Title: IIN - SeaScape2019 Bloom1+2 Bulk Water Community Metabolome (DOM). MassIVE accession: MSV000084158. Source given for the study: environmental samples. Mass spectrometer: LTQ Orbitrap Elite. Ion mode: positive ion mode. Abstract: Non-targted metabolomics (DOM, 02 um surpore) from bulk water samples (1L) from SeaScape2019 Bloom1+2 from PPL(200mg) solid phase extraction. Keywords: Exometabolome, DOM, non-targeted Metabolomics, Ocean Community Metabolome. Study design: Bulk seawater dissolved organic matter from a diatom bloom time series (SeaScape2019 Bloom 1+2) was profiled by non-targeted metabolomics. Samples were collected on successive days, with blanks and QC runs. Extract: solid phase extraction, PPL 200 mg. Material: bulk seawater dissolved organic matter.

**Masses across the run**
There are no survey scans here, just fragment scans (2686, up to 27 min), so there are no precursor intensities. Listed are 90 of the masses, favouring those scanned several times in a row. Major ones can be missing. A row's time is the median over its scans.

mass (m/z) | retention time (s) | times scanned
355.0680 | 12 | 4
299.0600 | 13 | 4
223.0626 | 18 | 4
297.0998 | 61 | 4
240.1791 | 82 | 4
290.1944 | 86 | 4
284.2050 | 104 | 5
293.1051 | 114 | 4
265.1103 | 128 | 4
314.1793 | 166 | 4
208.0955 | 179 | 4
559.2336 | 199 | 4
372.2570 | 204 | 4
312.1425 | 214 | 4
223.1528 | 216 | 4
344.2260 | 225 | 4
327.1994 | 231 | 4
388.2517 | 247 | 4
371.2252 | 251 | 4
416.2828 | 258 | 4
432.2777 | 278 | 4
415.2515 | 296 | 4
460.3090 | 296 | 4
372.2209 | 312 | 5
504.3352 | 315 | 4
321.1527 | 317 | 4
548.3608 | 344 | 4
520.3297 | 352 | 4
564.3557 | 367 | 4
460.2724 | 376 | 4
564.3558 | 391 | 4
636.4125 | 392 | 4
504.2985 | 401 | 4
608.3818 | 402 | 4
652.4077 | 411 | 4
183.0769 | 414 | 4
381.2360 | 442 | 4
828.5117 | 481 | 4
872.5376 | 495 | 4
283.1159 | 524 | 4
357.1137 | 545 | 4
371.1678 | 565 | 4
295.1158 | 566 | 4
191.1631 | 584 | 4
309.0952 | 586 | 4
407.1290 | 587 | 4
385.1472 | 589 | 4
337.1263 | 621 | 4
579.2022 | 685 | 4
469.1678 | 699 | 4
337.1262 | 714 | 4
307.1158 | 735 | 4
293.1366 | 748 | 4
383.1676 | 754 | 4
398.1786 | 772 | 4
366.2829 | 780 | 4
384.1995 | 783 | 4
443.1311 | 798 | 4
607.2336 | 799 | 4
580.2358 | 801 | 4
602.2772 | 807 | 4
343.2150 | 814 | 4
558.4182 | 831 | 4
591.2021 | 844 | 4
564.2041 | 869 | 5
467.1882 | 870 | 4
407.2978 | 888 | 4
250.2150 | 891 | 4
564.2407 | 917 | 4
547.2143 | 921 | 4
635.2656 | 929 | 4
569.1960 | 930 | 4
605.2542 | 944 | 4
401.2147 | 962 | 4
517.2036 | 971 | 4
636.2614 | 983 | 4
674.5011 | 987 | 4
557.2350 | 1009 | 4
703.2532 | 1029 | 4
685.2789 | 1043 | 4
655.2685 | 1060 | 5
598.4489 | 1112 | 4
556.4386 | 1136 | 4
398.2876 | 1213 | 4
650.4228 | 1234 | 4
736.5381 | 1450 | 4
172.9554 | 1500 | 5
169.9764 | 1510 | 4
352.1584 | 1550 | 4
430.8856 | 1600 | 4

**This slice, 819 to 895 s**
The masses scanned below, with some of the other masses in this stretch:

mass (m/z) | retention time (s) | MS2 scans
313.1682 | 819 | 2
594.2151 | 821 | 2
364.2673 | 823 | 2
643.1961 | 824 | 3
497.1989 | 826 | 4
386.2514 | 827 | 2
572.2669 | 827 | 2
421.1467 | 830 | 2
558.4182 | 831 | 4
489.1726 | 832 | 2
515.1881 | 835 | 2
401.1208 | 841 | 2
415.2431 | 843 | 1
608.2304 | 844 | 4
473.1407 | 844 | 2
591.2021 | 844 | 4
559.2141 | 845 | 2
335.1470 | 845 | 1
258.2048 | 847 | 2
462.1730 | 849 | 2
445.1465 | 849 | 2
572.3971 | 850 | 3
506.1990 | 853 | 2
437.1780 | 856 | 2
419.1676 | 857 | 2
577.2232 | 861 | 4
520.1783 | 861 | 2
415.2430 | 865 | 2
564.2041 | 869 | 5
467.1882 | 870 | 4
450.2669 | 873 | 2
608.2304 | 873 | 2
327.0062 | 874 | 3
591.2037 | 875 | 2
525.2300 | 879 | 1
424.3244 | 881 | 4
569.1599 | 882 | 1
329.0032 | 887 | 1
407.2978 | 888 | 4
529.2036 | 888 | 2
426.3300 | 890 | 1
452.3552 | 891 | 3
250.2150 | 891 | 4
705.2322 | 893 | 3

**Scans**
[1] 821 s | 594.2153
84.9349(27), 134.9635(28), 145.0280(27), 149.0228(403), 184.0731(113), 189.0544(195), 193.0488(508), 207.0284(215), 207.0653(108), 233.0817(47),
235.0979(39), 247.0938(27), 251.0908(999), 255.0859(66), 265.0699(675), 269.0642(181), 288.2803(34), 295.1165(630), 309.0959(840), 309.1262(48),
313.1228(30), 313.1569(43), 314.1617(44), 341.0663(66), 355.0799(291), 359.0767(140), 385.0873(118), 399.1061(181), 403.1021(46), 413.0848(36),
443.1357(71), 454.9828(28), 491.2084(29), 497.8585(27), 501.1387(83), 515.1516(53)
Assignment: Ion C28H36NO13+, likely [M+NH4]+ of C28H32O13; structure open.
Peak assignments: m/z 515.1516 C26H27O11+; m/z 501.1387 C25H25O11+; m/z 399.1061 C21H19O8+; m/z 355.0799 C19H15O7+; m/z 313.1569 C23H21O+; m/z 309.1262 C23H17O+; m/z 309.0959 C15H17O7+; m/z 295.1165 C15H19O6+; m/z 269.0642 C12H13O7+; m/z 265.0699 C13H13O6+; m/z 255.0859 C12H15O6+; m/z 251.0908 C13H15O5+; m/z 207.0653 C11H11O4+; m/z 207.0284 C10H7O5+; m/z 193.0488 C10H9O4+; m/z 189.0544 C11H9O3+; m/z 149.0228 C8H5O3+

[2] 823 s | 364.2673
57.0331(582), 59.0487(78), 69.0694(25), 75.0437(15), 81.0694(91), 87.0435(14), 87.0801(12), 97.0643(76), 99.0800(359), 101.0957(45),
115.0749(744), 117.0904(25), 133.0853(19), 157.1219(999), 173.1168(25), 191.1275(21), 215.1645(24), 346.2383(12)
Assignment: Ion C18H38NO6+, likely [M+NH4]+ of C18H34O6; structure open.
Peak assignments: m/z 157.1219 C9H17O2+; m/z 115.0749 C6H11O2+; m/z 101.0957 C6H13O+; m/z 99.0800 C6H11O+; m/z 97.0643 C6H9O+; m/z 81.0694 C6H9+; m/z 59.0487 C3H7O+; m/z 57.0331 C3H5O+

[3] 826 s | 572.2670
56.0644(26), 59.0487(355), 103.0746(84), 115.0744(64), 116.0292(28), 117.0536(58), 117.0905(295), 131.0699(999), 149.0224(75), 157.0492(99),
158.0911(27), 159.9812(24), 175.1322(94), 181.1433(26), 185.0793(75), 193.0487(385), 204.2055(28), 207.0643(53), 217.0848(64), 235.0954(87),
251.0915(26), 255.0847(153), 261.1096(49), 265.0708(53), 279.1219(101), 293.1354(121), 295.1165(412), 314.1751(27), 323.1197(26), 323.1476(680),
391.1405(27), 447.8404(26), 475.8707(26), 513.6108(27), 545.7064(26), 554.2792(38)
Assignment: Ion C27H42NO12+, likely [M+NH4]+ of C27H38O12; structure open.
Peak assignments: m/z 323.1476 C17H23O6+; m/z 295.1165 C15H19O6+; m/z 279.1219 C15H19O5+; m/z 255.0847 C12H15O6+; m/z 235.0954 C13H15O4+; m/z 217.0848 C13H13O3+; m/z 207.0643 C11H11O4+; m/z 193.0487 C10H9O4+; m/z 185.0793 C9H13O4+; m/z 175.1322 C9H19O3+; m/z 157.0492 C7H9O4+; m/z 149.0224 C8H5O3+; m/z 131.0699 C6H11O3+; m/z 117.0905 C6H13O2+; m/z 117.0536 C5H9O3+; m/z 115.0744 C6H11O2+; m/z 103.0746 C5H11O2+; m/z 59.0487 C3H7O+

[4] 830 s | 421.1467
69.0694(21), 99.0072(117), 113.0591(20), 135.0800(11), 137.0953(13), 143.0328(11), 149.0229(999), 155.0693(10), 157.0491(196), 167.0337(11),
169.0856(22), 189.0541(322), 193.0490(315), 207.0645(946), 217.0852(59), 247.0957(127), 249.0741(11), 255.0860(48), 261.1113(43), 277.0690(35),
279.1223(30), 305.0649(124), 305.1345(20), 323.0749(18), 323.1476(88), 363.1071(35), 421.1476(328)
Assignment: Composition C21H25O9+; not identified further.
Peak assignments: m/z 421.1476 C21H25O9+ precursor; m/z 323.1476 C17H23O6+ (loss of C4H2O3); m/z 305.0649 C15H13O7+; m/z 261.1113 C15H17O4+; m/z 255.0860 C12H15O6+; m/z 247.0957 C14H15O4+; m/z 217.0852 C13H13O3+; m/z 207.0645 C11H11O4+; m/z 193.0490 C10H9O4+; m/z 189.0541 C11H9O3+; m/z 157.0491 C7H9O4+; m/z 149.0229 C8H5O3+; m/z 99.0072 C4H3O3+

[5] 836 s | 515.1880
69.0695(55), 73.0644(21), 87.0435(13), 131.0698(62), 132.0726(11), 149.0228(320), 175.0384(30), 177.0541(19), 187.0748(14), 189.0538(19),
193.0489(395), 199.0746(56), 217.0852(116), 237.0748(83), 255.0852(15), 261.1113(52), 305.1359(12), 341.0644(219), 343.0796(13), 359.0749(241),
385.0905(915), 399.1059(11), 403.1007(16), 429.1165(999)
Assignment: Best ion formula, uncertain: C27H31O10+.
Peak assignments: m/z 429.1165 C22H21O9+ (loss of C5H10O); m/z 385.0905 C20H17O8+; m/z 359.0749 C18H15O8+; m/z 341.0644 C18H13O7+; m/z 261.1113 C15H17O4+; m/z 237.0748 C12H13O5+; m/z 217.0852 C13H13O3+; m/z 199.0746 C13H11O2+; m/z 193.0489 C10H9O4+; m/z 149.0228 C8H5O3+; m/z 131.0698 C6H11O3+; m/z 69.0695 C5H9+

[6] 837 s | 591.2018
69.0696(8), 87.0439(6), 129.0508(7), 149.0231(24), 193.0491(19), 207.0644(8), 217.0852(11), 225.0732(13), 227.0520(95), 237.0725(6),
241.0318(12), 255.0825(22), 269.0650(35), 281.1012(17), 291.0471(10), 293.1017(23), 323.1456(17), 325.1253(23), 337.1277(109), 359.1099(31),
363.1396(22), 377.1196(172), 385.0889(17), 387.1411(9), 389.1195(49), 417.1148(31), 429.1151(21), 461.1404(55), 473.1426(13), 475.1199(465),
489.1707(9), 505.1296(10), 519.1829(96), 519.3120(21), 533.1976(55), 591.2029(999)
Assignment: Ion C27H36NaO13+, likely [M+Na]+ of C27H36O13; structure open.
Peak assignments: m/z 591.2029 C27H36NaO13+ precursor; m/z 533.1976 C25H34NaO11+ (loss of C2H2O2); m/z 475.1199 C21H24NaO11+; m/z 461.1404 C21H26NaO10+; m/z 429.1151 C20H22NaO9+; m/z 417.1148 C19H22NaO9+; m/z 389.1195 C18H22NaO8+; m/z 377.1196 C17H22NaO8+; m/z 363.1396 C17H24NaO7+; m/z 337.1277 C17H21O7+; m/z 325.1253 C14H22NaO7+; m/z 293.1017 C15H17O6+; m/z 269.0650 C12H13O7+; m/z 255.0825 C10H16NaO6+; m/z 227.0520 C8H12NaO6+; m/z 193.0491 C10H9O4+; m/z 149.0231 C8H5O3+

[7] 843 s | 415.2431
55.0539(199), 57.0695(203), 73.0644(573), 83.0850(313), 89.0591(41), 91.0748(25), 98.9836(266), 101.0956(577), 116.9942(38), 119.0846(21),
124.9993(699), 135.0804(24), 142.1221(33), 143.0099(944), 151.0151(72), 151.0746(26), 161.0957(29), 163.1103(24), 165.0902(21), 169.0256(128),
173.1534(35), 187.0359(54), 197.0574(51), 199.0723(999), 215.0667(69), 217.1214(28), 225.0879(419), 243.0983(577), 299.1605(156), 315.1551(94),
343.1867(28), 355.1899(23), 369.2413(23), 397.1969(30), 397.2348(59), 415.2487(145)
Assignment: Ion C18H40O8P+, likely [M+H]+ of C18H39O8P; structure open. Class: Organic phosphoric acids and derivatives.
Peak assignments: m/z 415.2487 C18H40O8P+ precursor; m/z 315.1551 C12H28O7P+; m/z 299.1605 C12H28O6P+; m/z 243.0983 C8H20O6P+; m/z 225.0879 C8H18O5P+; m/z 215.0667 C6H16O6P+; m/z 199.0723 C6H16O5P+; m/z 197.0574 C6H14O5P+; m/z 187.0359 C4H12O6P+; m/z 169.0256 C4H10O5P+; m/z 151.0151 C4H8O4P+; m/z 143.0099 C2H8O5P+; m/z 124.9993 C2H6O4P+; m/z 101.0956 C6H13O+; m/z 98.9836 H4O4P+; m/z 89.0591 C4H9O2+; m/z 83.0850 C6H11+; m/z 73.0644 C4H9O+; m/z 57.0695 C4H9+; m/z 55.0539 C4H7+

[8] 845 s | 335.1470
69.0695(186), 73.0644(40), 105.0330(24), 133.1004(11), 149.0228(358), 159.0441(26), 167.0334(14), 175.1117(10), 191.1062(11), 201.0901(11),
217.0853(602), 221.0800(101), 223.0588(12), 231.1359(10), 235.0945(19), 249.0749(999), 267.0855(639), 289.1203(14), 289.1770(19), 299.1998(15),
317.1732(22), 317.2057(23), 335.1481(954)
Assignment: Neutral losses: C5H8 to 267.0855. Formula candidates: C18H23O6+ 0.84. Top candidate: [M+H]+ of C18H22O6. If C18H23O6+: fragments: 267.0855 C13H15O6+, 249.0749 C13H13O5+, 221.0800 C12H13O4+, 217.0853 C13H13O3+, 149.0228 C8H5O3+, 73.0644 C4H9O+, 69.0695 C5H9+.

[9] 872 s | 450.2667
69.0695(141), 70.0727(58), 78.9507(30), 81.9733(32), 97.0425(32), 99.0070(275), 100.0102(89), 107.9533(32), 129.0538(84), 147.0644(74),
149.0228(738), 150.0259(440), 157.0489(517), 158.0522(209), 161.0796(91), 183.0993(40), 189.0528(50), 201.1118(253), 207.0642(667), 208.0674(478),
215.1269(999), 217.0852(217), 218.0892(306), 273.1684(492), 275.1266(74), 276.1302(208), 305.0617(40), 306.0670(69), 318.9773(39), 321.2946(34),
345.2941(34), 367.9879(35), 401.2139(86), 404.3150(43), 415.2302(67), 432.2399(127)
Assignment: Ion C21H40NO9+, likely [M+NH4]+ of C21H36O9; structure open. A better scan would help confirm this.
Peak assignments: m/z 415.2302 C21H35O8+ (loss of H2O + NH3); m/z 273.1684 C14H25O5+; m/z 217.0852 C13H13O3+; m/z 215.1269 C11H19O4+; m/z 207.0642 C11H11O4+; m/z 201.1118 C10H17O4+; m/z 161.0796 C7H13O4+; m/z 157.0489 C7H9O4+; m/z 149.0228 C8H5O3+; m/z 147.0644 C6H11O4+; m/z 129.0538 C6H9O3+; m/z 99.0070 C4H3O3+; m/z 69.0695 C5H9+

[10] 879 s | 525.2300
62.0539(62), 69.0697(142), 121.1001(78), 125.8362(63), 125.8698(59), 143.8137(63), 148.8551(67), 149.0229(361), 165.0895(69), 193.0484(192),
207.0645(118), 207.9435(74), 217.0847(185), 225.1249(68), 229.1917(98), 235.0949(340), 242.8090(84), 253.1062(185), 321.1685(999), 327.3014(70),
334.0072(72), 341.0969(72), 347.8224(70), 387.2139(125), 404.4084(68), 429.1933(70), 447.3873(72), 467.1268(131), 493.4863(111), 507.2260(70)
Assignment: Best ion formula, uncertain: C26H37O11+.
Peak assignments: m/z 321.1685 C18H25O5+; m/z 253.1062 C13H17O5+; m/z 235.0949 C13H15O4+; m/z 217.0847 C13H13O3+; m/z 207.0645 C11H11O4+; m/z 193.0484 C10H9O4+; m/z 165.0895 C10H13O2+; m/z 149.0229 C8H5O3+; m/z 121.1001 C9H13+; m/z 69.0697 C5H9+

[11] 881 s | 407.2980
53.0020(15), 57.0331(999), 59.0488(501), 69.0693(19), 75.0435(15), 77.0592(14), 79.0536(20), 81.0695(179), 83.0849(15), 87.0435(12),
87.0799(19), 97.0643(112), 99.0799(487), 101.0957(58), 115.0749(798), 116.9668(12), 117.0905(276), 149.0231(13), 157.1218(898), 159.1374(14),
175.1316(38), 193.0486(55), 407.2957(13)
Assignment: [M+H]+ of C21H42O7; best candidate, uncertain: C=CCOCC(C)OCC(C)OCC(C)OCC(C)OCC(C)OCC(C)O. Class: Organooxygen compounds.
Structure candidates for C21H42O7 [M+H]+, most likely first: C=CCOCC(C)OCC(C)OCC(C)OCC(C)OCC(C)OCC(C)O, p=55%; none of these, p=45%
Peak assignments: m/z 407.2957 C21H43O7+ precursor; m/z 157.1218 C9H17O2+; m/z 117.0905 C6H13O2+; m/z 115.0749 C6H11O2+; m/z 101.0957 C6H13O+; m/z 99.0799 C6H11O+; m/z 97.0643 C6H9O+; m/z 81.0695 C6H9+; m/z 59.0488 C3H7O+; m/z 57.0331 C3H5O+

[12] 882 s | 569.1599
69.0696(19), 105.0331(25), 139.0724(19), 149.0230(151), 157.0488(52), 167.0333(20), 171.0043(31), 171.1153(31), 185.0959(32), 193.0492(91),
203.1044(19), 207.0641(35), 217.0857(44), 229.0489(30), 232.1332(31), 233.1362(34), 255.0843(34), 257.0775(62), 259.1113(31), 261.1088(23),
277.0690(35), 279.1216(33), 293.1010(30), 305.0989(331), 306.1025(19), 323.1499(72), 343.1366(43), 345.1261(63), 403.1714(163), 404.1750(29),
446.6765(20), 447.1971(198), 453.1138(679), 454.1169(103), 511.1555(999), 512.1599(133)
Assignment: Best ion formula, uncertain: C27H30NaO12+.
Peak assignments: m/z 511.1555 C25H28NaO10+ (loss of C2H2O2); m/z 453.1138 C22H22NaO9+; m/z 345.1261 C26H17O+; m/z 343.1366 C16H23O8+; m/z 305.0989 C14H18NaO6+; m/z 257.0775 C13H14NaO4+; m/z 217.0857 C13H13O3+; m/z 193.0492 C10H9O4+; m/z 157.0488 C7H9O4+; m/z 149.0230 C8H5O3+

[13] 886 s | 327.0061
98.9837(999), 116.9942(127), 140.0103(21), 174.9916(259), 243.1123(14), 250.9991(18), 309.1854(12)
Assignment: Best ion formula, uncertain: C9H19Cl3O4P+.

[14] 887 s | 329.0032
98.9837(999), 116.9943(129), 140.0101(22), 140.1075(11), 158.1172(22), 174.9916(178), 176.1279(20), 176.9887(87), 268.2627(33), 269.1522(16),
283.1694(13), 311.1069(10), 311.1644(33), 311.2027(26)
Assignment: Best ion formula, uncertain: C9H19Cl3O4P+. What was isolated is the M+2 isotope of that ion.

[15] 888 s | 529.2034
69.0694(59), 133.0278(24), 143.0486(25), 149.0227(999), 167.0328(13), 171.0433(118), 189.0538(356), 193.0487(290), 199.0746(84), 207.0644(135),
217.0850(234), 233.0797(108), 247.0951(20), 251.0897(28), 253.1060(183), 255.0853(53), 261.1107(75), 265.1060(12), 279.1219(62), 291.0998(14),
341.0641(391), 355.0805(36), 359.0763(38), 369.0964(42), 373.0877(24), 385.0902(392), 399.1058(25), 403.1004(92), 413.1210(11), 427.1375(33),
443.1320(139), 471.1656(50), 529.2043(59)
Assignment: Best ion formula, uncertain: C28H33O10+.
Peak assignments: m/z 529.2043 C28H33O10+ precursor; m/z 443.1320 C23H23O9+ (loss of C5H10O); m/z 403.1004 C20H19O9+; m/z 385.0902 C20H17O8+; m/z 369.0964 C20H17O7+; m/z 341.0641 C18H13O7+; m/z 279.1219 C15H19O5+; m/z 261.1107 C15H17O4+; m/z 255.0853 C12H15O6+; m/z 253.1060 C13H17O5+; m/z 233.0797 C13H13O4+; m/z 217.0850 C13H13O3+; m/z 207.0644 C11H11O4+; m/z 199.0746 C13H11O2+; m/z 193.0487 C10H9O4+; m/z 189.0538 C11H9O3+; m/z 171.0433 C11H7O2+; m/z 149.0227 C8H5O3+; m/z 69.0694 C5H9+

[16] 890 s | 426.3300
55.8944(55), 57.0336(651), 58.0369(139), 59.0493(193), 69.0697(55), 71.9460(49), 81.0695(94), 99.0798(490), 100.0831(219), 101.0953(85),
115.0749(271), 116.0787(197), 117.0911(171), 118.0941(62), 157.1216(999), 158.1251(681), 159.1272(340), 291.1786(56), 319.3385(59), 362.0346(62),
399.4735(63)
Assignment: Fragments with one fitting formula: 157.1216 C9H17O2+, 115.0749 C6H11O2+, 101.0953 C6H13O+, 99.0798 C6H11O+, 81.0695 C6H9+, 69.0697 C5H9+, 59.0493 C3H7O+, 57.0336 C3H5O+.

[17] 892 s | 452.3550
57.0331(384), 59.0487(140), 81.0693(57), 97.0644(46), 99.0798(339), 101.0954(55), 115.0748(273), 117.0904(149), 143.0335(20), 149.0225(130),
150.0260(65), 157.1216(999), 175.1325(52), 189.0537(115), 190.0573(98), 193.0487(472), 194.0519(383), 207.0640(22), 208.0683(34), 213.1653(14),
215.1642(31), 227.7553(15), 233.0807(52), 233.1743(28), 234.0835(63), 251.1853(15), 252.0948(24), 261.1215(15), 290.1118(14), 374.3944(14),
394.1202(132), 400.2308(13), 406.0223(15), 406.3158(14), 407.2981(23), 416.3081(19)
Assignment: Ion C23H50NO7+, likely [M+NH4]+ of C23H46O7; structure open. Class: Organooxygen compounds.
Peak assignments: m/z 175.1325 C9H19O3+; m/z 157.1216 C9H17O2+; m/z 117.0904 C6H13O2+; m/z 115.0748 C6H11O2+; m/z 101.0954 C6H13O+; m/z 99.0798 C6H11O+; m/z 97.0644 C6H9O+; m/z 81.0693 C6H9+; m/z 59.0487 C3H7O+; m/z 57.0331 C3H5O+

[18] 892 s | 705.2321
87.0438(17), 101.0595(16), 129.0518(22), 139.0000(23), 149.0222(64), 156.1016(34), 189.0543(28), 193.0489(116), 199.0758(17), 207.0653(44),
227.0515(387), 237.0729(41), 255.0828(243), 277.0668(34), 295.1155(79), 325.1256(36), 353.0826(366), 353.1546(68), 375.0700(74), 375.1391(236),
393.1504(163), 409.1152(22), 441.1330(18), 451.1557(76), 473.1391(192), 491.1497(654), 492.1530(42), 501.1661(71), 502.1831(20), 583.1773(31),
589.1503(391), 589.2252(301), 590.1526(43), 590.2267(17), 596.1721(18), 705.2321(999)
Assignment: Ion C32H42NaO16+, likely [M+Na]+ of C32H42O16; structure open.
Peak assignments: m/z 705.2321 C32H42NaO16+ precursor; m/z 589.2252 C30H37O12+; m/z 589.1503 C26H30NaO14+; m/z 491.1497 C22H28NaO11+; m/z 473.1391 C22H26NaO10+; m/z 451.1557 C20H28NaO10+; m/z 393.1504 C18H26NaO8+; m/z 375.1391 C18H24NaO7+; m/z 375.0700 C18H15O9+; m/z 353.0826 C14H18NaO9+; m/z 295.1155 C15H19O6+; m/z 277.0668 C12H14NaO6+; m/z 255.0828 C10H16NaO6+; m/z 237.0729 C10H14NaO5+; m/z 227.0515 C8H12NaO6+; m/z 207.0653 C11H11O4+; m/z 193.0489 C10H9O4+; m/z 189.0543 C11H9O3+; m/z 149.0222 C8H5O3+

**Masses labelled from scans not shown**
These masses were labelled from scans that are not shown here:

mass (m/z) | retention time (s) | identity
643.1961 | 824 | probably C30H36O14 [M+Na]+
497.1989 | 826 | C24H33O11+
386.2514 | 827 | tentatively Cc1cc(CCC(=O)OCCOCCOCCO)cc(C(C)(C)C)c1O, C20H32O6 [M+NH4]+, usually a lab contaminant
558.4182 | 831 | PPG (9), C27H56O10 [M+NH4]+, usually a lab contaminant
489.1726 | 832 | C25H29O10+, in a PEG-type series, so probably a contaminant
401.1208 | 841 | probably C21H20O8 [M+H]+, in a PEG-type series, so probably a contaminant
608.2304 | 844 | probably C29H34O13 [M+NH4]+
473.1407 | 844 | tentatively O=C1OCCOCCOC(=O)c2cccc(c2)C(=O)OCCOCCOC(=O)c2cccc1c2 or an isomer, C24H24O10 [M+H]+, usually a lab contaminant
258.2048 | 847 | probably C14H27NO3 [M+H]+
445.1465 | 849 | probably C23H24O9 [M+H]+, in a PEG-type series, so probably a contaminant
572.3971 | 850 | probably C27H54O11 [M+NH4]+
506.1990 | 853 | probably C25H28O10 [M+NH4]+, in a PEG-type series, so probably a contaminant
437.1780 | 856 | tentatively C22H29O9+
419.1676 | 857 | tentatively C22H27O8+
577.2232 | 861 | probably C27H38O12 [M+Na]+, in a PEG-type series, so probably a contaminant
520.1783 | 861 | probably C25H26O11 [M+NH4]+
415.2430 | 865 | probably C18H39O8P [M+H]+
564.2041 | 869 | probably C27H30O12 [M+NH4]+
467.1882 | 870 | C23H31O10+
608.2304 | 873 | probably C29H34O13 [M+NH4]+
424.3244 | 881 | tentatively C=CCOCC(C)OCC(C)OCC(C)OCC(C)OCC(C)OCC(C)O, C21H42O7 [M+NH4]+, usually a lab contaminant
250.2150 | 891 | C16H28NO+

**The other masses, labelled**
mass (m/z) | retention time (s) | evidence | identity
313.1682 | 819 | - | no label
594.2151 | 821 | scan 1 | probably C28H32O13 [M+NH4]+
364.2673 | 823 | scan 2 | probably C18H34O6 [M+NH4]+
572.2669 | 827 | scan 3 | probably C27H38O12 [M+NH4]+
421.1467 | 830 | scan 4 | C21H25O9+
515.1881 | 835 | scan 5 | tentatively C27H31O10+
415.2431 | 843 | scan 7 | probably C18H39O8P [M+H]+
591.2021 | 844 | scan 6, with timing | probably C27H36O13 [M+Na]+, though it may just be [M+H]+ of the molecule that gives 608.2304 (C29H34O13)
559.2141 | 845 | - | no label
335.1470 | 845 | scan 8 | no label
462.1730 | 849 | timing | probably [M+NH4]+ of the molecule that gives 445.1465 (C23H24O9), in a PEG-type series, so probably a contaminant
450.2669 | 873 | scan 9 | probably C21H36O9 [M+NH4]+
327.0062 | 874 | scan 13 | tentatively C9H19Cl3O4P+
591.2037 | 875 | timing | probably [M+H]+ of the molecule that gives 608.2304 (C29H34O13)
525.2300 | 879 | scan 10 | tentatively C26H37O11+
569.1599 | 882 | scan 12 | tentatively C27H30NaO12+
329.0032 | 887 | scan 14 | perhaps an isotope peak of C9H19Cl3O4P+
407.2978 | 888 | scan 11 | tentatively C=CCOCC(C)OCC(C)OCC(C)OCC(C)OCC(C)OCC(C)O, C21H42O7 [M+H]+, usually a lab contaminant
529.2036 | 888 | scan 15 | tentatively C28H33O10+
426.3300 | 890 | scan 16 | no label
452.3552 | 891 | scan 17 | probably C23H46O7 [M+NH4]+
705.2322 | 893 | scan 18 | probably C32H42O16 [M+Na]+

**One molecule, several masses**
- At 849 s, 2 masses probably come from one molecule, C23H24O9, in a PEG-type series, so probably a contaminant: 445.1465 [M+H]+ and 462.1730 [M+NH4]+.
- At 873 s, 2 masses probably come from one molecule, C29H34O13: 608.2304 [M+NH4]+ and 591.2037 [M+H]+.